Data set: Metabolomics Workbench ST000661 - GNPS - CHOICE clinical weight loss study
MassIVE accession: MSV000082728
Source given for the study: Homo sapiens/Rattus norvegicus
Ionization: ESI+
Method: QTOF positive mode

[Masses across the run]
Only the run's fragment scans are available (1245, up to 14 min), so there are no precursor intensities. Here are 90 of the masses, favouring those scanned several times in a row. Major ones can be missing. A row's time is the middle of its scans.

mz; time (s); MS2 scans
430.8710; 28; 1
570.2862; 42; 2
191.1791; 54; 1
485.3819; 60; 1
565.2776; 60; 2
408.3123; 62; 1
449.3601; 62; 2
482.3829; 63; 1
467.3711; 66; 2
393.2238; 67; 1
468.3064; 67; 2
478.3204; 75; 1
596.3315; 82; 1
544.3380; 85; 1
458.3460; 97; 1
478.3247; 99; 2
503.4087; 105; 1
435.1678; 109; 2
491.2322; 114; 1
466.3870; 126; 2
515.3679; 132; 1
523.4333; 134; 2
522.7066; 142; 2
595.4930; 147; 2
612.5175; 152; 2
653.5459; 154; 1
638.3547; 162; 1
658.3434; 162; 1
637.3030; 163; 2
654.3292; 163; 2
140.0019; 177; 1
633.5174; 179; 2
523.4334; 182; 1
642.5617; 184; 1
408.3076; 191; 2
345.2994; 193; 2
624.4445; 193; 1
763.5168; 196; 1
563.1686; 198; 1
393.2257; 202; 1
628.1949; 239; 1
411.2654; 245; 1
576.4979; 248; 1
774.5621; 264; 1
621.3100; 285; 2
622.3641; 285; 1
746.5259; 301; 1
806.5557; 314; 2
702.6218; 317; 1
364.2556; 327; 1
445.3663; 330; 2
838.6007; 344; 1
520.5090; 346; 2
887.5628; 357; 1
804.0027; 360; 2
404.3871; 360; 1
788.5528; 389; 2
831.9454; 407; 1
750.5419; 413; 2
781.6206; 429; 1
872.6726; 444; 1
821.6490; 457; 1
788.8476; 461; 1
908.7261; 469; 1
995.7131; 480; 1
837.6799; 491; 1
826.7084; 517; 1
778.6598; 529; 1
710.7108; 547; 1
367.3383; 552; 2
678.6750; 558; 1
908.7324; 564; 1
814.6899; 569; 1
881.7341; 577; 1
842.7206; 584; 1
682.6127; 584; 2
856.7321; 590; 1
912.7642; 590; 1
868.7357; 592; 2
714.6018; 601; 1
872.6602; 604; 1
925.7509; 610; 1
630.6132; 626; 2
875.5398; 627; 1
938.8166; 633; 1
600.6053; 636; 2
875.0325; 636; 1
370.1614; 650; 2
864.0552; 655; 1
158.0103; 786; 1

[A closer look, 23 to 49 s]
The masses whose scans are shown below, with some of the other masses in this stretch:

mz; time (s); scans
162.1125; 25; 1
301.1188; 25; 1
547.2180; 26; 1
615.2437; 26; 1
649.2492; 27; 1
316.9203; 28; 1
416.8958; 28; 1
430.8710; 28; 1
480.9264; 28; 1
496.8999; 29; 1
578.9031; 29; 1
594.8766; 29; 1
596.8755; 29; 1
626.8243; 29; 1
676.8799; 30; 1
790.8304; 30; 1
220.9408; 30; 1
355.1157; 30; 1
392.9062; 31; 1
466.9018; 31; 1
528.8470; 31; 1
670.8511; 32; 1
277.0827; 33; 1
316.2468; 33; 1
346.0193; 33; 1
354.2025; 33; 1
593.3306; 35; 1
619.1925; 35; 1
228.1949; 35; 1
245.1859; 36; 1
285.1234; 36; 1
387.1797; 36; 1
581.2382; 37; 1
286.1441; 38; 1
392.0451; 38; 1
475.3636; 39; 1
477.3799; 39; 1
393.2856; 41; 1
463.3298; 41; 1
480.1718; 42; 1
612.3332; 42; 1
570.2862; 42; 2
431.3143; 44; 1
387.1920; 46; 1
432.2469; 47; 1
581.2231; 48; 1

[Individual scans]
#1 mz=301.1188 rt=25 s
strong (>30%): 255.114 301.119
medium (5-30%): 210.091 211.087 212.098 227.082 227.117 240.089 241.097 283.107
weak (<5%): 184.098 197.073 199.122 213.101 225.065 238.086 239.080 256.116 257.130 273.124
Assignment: The ion is C16H17N2O4+. May be an in-source fragment. (p = 1.00).
Peaks: 301.119 = precursor; 283.107 = C16H15N2O3+ (H2O lost); 255.114 = C15H15N2O2+ (CH2O2 lost); 241.097 = C14H13N2O2+ (C2H4O2 lost); 240.089 = C14H12N2O2+•; 227.082 = C13H11N2O2+ (C3H6O2 lost); 211.087 = C13H11N2O+ (C3H6O3 lost); 210.091 = C14H12NO+ (C2H5NO3 lost)

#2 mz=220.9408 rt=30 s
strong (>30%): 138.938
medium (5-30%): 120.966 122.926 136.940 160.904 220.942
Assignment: Reads as inorganic or metal-containing ion. (p = 0.80)

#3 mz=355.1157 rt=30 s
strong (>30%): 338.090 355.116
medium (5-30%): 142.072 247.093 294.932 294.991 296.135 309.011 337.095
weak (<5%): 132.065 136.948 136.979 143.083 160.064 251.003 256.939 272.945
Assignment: Neutral losses: NH3 to 338.090. Formula candidates: C12H23N2O8S+ 0.35. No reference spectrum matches.

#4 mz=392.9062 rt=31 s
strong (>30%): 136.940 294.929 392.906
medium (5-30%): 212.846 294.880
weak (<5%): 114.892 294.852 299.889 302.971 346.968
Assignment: Reads as inorganic or metal-containing ion. (p = 0.80)

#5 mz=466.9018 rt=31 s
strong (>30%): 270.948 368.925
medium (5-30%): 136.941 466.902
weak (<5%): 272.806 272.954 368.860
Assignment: Reads as inorganic or metal-containing ion. (p = 0.65)

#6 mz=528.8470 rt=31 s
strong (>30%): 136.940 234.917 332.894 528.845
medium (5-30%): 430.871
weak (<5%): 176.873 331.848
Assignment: Reads as inorganic or metal-containing ion. (p = 0.80)

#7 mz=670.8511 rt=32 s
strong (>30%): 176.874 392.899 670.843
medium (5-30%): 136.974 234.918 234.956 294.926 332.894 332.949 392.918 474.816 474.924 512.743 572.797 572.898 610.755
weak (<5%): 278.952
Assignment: Reads as inorganic or metal-containing ion. (p = 0.65)

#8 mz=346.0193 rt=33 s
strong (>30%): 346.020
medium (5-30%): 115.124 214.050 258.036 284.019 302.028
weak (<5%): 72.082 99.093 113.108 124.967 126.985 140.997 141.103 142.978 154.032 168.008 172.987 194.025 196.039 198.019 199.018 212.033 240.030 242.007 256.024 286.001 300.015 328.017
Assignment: Reads as metal adduct ion. (p = 0.65)

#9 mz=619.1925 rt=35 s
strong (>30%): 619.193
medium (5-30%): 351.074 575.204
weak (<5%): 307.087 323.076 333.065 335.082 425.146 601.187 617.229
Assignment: Tentative composition C33H32KN4O6+. Another ion of the same compound would help confirm this. (p = 0.65).
Peaks: 619.193 = precursor; 601.187 = C33H30KN4O5+ (H2O lost); 575.204 = C32H32KN4O4+ (CO2 lost); 323.076 = C11H16KN4O5+; 307.087 = C21H11N2O+

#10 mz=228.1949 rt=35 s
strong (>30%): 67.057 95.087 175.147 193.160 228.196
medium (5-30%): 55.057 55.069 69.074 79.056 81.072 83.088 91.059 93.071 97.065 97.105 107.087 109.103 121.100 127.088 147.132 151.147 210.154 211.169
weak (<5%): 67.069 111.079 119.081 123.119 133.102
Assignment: The ion is C13H26NO2+. This scan alone may not settle the call.

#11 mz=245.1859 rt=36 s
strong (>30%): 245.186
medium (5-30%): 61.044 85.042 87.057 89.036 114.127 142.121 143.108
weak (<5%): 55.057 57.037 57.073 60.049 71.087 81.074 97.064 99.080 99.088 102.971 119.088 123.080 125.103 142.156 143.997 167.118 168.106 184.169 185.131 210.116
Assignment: Tentative composition C12H25N2O3+.

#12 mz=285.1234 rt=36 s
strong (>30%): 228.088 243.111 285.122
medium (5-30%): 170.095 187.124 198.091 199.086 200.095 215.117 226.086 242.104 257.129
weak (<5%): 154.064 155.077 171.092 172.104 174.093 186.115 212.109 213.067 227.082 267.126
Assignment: Ion C16H17N2O3+, likely [M+H]+ of C16H16N2O3; structure open.

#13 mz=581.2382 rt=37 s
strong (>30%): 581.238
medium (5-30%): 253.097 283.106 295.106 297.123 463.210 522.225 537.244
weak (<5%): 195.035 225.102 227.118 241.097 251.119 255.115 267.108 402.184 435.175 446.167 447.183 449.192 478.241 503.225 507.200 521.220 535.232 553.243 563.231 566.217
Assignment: Ion C33H33N4O6+, likely [M+H]+ of C33H32N4O6; structure open. (p = 0.72). Class: Tetrapyrroles and derivatives.
Candidates for C33H32N4O6 [M+H]+, with the chance of each: C#CC1=C(C)C(=O)NC1=Cc1[nH]c(C=C2N=C(C=C3NC(=O)C(C=C)=C3C)C(C)=C2CCC(=O)O)c(CCC(=O)O)c1C (in silico): 0.07; C=CC1=C(C)C(=Cc2[nH]c(C=C3NC(=O)C(C=CC(=O)O)=C3C)c(C)c2C=C)N=C1C=C1NC(=O)C(CCC(=O)O)=C1C (in silico): 0.03; none of these: 0.90
Peaks: 581.238 = precursor; 563.231 = C33H31N4O5+ (H2O lost); 522.225 = C31H30N4O4+•; 521.220 = C31H29N4O4+ (C2H4O2 lost); 478.241 = C32H32NO3+; 463.210 = C26H29N3O5+•; 446.167 = C32H20N3+; 297.123 = C17H17N2O3+; 283.106 = C13H17NO6+•; 267.108 = C11H15N4O4+; 253.097 = C15H13N2O2+; 251.119 = C16H15N2O+; 241.097 = C14H13N2O2+; 227.118 = C14H15N2O+; 225.102 = C14H13N2O+

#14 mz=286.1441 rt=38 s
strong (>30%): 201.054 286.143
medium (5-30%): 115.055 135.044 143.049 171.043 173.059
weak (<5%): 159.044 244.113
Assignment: Piperine, C17H19NO3, [M+H]+, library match (level 2). SMILES C(=O)(C=CC=Cc1ccc2c(c1)OCO2)N1CCCCC1. Belongs to Alkaloids and derivatives.
Peaks: 286.143 = precursor; 201.054 = C12H9O3+ (*C(=O)C=CC=Cc1ccc2c(c1)OCO2); 171.043 = C11H7O2+; 159.044 = C10H7O2+; 143.049 = C10H7O+; 135.044 = C8H7O2+; 115.055 = C9H7+

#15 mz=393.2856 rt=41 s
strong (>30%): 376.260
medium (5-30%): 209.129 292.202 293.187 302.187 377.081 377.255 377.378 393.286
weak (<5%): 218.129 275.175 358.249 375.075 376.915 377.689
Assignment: The ion is C21H37N4O3+. (p = 0.97). Class: Benzene and substituted derivatives.
Peaks: 393.286 = precursor; 377.255 = C20H33N4O3+ (CH4 lost); 376.260 = C21H34N3O3+ (NH3 lost); 302.187 = C19H26O3+•; 293.187 = C16H25N2O3+; 292.202 = C16H26N3O2+; 275.175 = C16H23N2O2+; 209.129 = C11H17N2O2+

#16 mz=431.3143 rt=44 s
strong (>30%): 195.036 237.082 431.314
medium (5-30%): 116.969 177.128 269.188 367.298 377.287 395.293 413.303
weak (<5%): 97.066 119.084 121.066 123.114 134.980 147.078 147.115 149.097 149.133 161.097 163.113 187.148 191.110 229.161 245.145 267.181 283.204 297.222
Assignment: Tentative composition C27H43O4+. This scan alone may not settle the call.

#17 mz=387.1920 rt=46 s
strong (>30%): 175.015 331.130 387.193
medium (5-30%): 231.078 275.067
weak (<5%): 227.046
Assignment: Neutral losses: C4H8 to 331.130. Formula candidates: C19H32O6P+ 0.42. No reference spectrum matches.

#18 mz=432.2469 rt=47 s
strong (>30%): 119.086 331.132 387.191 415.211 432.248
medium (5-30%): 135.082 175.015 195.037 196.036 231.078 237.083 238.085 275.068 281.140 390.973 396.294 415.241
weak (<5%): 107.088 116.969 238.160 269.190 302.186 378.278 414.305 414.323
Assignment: Neutral losses: C2H7N to 387.191. Fragments with one fitting formula: 119.086 C9H11+. Formula: undetermined. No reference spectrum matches.

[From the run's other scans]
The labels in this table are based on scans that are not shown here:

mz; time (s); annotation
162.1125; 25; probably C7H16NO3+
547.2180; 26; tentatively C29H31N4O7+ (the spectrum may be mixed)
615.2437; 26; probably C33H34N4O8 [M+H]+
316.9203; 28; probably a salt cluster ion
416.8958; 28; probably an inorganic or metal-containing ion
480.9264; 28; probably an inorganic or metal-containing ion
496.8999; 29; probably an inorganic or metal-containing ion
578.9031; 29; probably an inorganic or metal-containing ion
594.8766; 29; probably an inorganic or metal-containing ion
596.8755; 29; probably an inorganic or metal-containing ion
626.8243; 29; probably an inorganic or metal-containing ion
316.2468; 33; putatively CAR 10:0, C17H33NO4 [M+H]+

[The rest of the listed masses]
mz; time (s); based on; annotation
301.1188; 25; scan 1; C16H17N2O4+
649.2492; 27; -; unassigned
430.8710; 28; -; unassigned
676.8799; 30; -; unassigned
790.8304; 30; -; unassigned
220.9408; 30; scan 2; probably an inorganic or metal-containing ion
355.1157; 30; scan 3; unassigned
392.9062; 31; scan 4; probably an inorganic or metal-containing ion
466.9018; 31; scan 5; probably an inorganic or metal-containing ion
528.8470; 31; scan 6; probably an inorganic or metal-containing ion
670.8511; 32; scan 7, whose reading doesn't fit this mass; unassigned
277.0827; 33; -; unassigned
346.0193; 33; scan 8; probably a metal adduct ion
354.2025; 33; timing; probably [M+K]+ of the molecule that gives 316.2468 (putatively CAR 10:0)
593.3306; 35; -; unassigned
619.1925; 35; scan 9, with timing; probably [M+K]+ of the molecule that gives 581.2382 (C33H32N4O6)
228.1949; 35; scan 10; probably C13H26NO2+
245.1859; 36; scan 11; tentatively C12H25N2O3+
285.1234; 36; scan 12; probably C16H16N2O3 [M+H]+
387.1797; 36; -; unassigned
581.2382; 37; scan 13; probably C33H32N4O6 [M+H]+
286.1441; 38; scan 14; putatively Piperine, C17H19NO3 [M+H]+
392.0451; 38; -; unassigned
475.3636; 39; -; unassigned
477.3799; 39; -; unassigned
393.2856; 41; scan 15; C21H37N4O3+
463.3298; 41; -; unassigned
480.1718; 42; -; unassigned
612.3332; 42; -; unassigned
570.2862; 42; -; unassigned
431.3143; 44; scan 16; tentatively C27H43O4+
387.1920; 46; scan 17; unassigned
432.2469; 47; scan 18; unassigned
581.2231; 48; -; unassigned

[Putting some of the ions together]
- At 33 s, 2 masses probably come from one molecule, putatively CAR 10:0 (C17H33NO4): 316.2468 [M+H]+ and 354.2025 [M+K]+.
- At 37 s, 2 masses probably come from one molecule, C33H32N4O6: 581.2382 [M+H]+ and 619.1925 [M+K]+.